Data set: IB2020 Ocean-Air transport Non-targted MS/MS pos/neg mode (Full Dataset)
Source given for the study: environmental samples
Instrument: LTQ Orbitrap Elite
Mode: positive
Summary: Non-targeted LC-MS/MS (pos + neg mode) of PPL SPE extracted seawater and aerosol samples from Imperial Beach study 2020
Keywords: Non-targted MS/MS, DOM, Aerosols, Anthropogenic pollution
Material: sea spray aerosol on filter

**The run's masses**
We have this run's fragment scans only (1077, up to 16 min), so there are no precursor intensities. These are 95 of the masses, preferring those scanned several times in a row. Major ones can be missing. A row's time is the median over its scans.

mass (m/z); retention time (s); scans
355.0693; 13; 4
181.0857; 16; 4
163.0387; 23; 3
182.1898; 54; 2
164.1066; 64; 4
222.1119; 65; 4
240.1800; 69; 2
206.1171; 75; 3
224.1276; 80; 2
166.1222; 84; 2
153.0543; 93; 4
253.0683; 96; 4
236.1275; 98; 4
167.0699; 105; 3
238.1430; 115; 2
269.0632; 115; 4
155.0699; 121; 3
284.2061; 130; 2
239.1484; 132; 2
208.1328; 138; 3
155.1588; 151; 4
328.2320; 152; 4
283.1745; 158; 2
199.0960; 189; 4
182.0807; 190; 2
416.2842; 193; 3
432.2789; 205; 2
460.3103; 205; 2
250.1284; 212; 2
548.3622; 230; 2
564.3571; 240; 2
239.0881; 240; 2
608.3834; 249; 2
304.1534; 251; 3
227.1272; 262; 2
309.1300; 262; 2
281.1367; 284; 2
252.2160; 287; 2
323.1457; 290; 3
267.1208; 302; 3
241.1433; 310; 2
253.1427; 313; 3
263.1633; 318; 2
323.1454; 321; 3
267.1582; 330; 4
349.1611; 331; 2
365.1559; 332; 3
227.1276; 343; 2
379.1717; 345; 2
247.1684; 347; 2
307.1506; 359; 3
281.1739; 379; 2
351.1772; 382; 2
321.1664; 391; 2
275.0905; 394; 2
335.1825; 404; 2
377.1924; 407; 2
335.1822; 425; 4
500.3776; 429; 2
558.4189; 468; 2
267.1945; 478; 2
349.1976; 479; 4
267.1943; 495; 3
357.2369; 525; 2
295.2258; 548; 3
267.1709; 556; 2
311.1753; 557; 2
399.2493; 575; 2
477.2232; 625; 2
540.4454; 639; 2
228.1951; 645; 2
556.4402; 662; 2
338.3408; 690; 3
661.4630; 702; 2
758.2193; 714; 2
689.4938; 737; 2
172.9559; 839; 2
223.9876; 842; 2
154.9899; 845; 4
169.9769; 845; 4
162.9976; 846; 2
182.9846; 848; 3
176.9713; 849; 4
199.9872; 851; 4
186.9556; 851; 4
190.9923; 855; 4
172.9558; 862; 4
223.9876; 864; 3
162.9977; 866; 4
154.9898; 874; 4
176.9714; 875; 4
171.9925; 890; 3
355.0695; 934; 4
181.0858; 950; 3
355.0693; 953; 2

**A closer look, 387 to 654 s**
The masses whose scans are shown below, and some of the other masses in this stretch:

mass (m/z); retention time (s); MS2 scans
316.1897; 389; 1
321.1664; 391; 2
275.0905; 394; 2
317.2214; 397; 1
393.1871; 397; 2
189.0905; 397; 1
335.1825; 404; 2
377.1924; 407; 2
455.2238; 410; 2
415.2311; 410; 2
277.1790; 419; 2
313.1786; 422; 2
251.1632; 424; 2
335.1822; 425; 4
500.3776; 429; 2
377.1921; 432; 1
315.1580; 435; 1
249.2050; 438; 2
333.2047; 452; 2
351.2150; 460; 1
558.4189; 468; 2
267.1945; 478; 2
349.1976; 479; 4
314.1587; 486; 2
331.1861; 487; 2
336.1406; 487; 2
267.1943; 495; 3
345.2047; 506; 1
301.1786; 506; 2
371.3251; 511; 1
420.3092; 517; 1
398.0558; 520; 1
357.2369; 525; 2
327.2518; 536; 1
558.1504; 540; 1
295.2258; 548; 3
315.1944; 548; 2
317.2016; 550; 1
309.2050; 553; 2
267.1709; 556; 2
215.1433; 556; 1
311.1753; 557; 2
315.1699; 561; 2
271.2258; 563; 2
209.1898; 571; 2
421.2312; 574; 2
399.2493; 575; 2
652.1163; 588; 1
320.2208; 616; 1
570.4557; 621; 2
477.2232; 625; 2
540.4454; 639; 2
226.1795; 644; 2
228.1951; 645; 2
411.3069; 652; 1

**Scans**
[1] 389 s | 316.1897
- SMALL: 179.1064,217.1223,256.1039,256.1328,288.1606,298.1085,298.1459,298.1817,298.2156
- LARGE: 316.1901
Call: Tentative composition C19H26NO3+. Another ion of the same compound would help confirm this.

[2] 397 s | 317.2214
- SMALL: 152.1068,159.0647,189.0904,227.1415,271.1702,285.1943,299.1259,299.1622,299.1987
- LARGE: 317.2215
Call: Mass differences fit CH4O to 285.1943. Fragments with one fitting formula: 152.1068 C9H14NO+. Tentative formulas, best first: C19H29N2O2+, score 0.35. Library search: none.

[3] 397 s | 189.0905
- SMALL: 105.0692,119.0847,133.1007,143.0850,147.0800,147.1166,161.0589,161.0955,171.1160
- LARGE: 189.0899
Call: The ion is C12H13O2+. (p = 0.99).
Assigned peaks: 105.0692 C8H9+; 119.0847 C9H11+; 133.1007 C10H13+; 143.0850 C11H11+; 147.0800 C10H11O+; 161.0589 C10H9O2+; 161.0955 C11H13O+; 189.0899 C12H13O2+ (precursor)

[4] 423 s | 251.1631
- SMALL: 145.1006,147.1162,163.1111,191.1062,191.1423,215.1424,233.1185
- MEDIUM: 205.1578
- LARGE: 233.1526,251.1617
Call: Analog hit: parthenolide | C=C1C(=O)OC2C1CCC(C)=CCCC1(C)OC21 | [M+H]+ | delta +2.0157 | +H2. Likely C15H22O3, observed as [M+H]+. Most simply two more hydrogens (a reduced form), position undetermined. The link is tentative.
Assigned peaks: 145.1006 C11H13+; 147.1162 C11H15+; 163.1111 C11H15O+; 191.1062 C12H15O2+; 191.1423 C13H19O+; 205.1578 C14H21O+; 215.1424 C15H19O+; 233.1526 C15H21O2+; 251.1617 C15H23O3+ (precursor)

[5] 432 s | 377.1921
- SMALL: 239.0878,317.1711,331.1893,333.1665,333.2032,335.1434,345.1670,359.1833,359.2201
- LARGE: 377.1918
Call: The ion is C19H30NaO6+. (p = 0.90).
Assigned peaks: 239.0878 C10H16NaO5+; 317.1711 C17H26NaO4+; 333.1665 C17H26NaO5+; 333.2032 C18H30NaO4+; 377.1918 C19H30NaO6+ (precursor)

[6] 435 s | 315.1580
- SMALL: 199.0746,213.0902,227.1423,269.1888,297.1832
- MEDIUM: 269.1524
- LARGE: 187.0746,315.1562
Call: The ion is C19H23O4+. (p = 1.00).
Assigned peaks: 187.0746 C12H11O2+; 199.0746 C13H11O2+; 213.0902 C14H13O2+; 227.1423 C16H19O+; 269.1524 C18H21O2+; 315.1562 C19H23O4+ (precursor)

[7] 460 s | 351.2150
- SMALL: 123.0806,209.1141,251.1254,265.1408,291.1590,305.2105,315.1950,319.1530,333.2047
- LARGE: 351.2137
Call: The ion is C20H31O5+. (p = 0.99).
Assigned peaks: 123.0806 C8H11O+; 305.2105 C19H29O3+; 315.1950 C20H27O3+; 333.2047 C20H29O4+; 351.2137 C20H31O5+ (precursor)

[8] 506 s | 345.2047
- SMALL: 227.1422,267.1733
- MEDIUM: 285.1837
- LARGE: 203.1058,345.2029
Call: C21H29O4+; most likely C21H28O4 as [M+H]+. No structure assigned. (p = 0.99).
Structure candidates for C21H28O4 [M+H]+, most likely first: Methyl 15-hydroxy-7-oxodehydroabietate, COC(=O)C1(C)CCCC2(C)c3ccc(C(C)(C)O)cc3C(=O)CC12: 0.38; COC(=O)C1(C)CCCC2(C)c3cc(OC)c(C(C)=O)cc3CCC12: 0.27; COC(=O)C1(C)CCCC2(C)c3cc(O)c(C(C)C)cc3C(=O)CC12: 0.05; not listed: 0.30
Assigned peaks: 203.1058 C13H15O2+; 227.1422 C16H19O+; 285.1837 C19H25O2+; 345.2029 C21H29O4+ (precursor)

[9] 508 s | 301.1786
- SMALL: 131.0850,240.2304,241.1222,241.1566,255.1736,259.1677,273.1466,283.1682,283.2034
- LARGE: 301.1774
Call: The ion is C19H25O3+. (p = 0.99).
Assigned peaks: 131.0850 C10H11+; 241.1222 C16H17O2+; 255.1736 C18H23O+; 259.1677 C17H23O2+; 273.1466 C17H21O3+; 283.1682 C19H23O2+; 301.1774 C19H25O3+ (precursor)

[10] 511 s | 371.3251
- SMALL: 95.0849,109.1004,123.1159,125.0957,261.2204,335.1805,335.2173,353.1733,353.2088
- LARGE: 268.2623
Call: The ion is C21H43N2O3+. (p = 1.00).
Assigned peaks: 95.0849 C7H11+; 109.1004 C8H13+; 268.2623 C17H34NO+

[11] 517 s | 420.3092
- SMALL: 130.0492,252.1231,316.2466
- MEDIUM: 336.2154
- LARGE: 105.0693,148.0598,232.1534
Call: C25H42NO4+; most likely C25H41NO4 as [M+H]+. No structure assigned. (p = 0.77).
Assigned peaks: 105.0693 C8H9+; 130.0492 C5H8NO3+; 148.0598 C5H10NO4+; 232.1534 C11H22NO4+; 316.2466 C17H34NO4+; 336.2154 C19H30NO4+

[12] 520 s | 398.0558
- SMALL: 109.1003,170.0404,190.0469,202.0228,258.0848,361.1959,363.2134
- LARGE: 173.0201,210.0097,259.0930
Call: Likely Fluopyram, O=C(NCCc1ncc(C(F)(F)F)cc1Cl)c1ccccc1C(F)(F)F (C16H11ClF6N2O, [M+H]+). What was isolated is the M+1 isotope of that ion. (p = 0.81)

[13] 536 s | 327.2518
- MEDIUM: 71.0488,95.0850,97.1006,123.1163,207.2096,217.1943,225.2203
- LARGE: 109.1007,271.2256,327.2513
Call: The ion is C19H35O4+. (p = 0.99).
Assigned peaks: 71.0488 C4H7O+; 95.0850 C7H11+; 97.1006 C7H13+; 109.1007 C8H13+; 123.1163 C9H15+; 207.2096 C15H27+; 217.1943 C16H25+; 225.2203 C15H29O+; 271.2256 C16H31O3+; 327.2513 C19H35O4+ (precursor)

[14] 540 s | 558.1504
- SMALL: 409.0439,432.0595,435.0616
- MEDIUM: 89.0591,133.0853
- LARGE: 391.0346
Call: Fragments with one fitting formula: 133.0853 C6H13O3+, 89.0591 C4H9O2+. Possible markers: 133.0853 (polyethylene glycol unit), 89.0591 (polyethylene glycol unit). Formula: undetermined. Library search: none.

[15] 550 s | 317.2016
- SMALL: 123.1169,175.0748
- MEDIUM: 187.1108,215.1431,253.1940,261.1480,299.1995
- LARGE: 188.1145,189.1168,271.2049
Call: Formula: undetermined. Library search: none.

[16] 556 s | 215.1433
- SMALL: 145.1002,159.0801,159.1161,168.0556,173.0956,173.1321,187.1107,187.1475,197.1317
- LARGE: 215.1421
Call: The ion is C15H19O+. (p = 1.00).
Structure candidates for C15H20O2 [M+H-H2O]+, most likely first: C=C1C(=O)OC2CC3(C)CCCC(=C)C3CC12: 0.15; not listed: 0.85
Assigned peaks: 145.1002 C11H13+; 159.0801 C11H11O+; 159.1161 C12H15+; 173.0956 C12H13O+; 173.1321 C13H17+; 187.1107 C13H15O+; 187.1475 C14H19+; 197.1317 C15H17+; 215.1421 C15H19O+ (precursor)

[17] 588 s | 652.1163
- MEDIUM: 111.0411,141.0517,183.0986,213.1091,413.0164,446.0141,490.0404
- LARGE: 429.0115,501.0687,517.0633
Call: Tentative formulas, best first: C18H31NNaO23+, score 0.10. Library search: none.

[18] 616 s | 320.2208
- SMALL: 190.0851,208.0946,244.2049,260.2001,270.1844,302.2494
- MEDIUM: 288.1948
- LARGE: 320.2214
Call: C19H30NO3+; most likely C19H29NO3 as [M+H]+. No structure assigned. (p = 0.82).
Assigned peaks: 190.0851 C11H12NO2+; 270.1844 C18H24NO+; 288.1948 C18H26NO2+; 320.2214 C19H30NO3+ (precursor)

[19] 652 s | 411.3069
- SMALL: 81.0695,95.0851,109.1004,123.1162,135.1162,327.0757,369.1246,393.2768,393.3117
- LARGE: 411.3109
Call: Fragments with one fitting formula: 135.1162 C10H15+, 123.1162 C9H15+, 109.1004 C8H13+, 95.0851 C7H11+, 81.0695 C6H9+. Formula: undetermined. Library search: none.

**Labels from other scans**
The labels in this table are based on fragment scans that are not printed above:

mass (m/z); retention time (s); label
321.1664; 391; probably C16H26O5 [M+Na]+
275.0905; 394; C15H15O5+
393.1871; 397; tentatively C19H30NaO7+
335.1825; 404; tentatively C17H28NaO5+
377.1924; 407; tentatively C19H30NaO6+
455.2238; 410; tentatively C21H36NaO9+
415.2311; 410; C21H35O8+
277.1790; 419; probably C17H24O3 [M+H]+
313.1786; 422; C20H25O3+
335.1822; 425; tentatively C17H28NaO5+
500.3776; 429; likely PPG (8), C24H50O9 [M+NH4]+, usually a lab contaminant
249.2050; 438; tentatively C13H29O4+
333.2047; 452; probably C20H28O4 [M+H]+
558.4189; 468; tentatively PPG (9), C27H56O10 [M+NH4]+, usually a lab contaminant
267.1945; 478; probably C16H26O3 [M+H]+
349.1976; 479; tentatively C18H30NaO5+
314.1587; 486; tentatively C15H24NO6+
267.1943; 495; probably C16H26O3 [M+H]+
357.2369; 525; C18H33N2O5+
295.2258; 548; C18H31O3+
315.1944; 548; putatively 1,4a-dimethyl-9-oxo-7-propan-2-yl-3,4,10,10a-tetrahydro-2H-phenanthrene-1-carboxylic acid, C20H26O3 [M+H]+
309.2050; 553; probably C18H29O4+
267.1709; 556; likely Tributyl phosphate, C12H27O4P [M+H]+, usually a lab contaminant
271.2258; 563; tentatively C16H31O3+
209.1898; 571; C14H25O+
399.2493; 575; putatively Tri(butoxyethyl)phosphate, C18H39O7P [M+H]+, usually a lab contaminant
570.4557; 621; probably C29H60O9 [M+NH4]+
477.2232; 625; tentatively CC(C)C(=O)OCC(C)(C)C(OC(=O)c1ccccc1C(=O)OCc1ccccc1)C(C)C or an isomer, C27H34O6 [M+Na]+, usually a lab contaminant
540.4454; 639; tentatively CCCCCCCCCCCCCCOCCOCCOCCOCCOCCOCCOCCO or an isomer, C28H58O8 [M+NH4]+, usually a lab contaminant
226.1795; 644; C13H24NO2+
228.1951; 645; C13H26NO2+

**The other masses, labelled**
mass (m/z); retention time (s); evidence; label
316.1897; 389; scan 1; tentatively C19H26NO3+
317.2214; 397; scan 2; not assigned
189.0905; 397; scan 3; C12H13O2+
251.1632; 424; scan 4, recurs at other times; probably C15H22O3 [M+H]+ (perhaps background, or a peak's tail)
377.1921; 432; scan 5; C19H30NaO6+
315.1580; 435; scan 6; C19H23O4+
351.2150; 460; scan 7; C20H31O5+
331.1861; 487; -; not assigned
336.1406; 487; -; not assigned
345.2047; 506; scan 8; probably C21H28O4 [M+H]+
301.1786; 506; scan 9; C19H25O3+
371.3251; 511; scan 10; C21H43N2O3+
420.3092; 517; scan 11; probably C25H41NO4 [M+H]+
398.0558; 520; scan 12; perhaps an isotope peak of C16H12ClF6N2O+
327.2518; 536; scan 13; C19H35O4+
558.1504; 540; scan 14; not assigned
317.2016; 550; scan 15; not assigned
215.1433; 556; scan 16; C15H19O+
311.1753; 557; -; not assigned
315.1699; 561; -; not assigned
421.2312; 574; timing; probably [M+Na]+ of the molecule that gives 399.2493 (putatively Tri(butoxyethyl)phosphate), usually a lab contaminant
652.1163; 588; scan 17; not assigned
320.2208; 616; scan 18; probably C19H29NO3 [M+H]+
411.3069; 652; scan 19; not assigned

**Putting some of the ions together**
- At 575 s, 2 masses probably come from one molecule, putatively Tri(butoxyethyl)phosphate (C18H39O7P), usually a lab contaminant: 399.2493 [M+H]+ and 421.2312 [M+Na]+.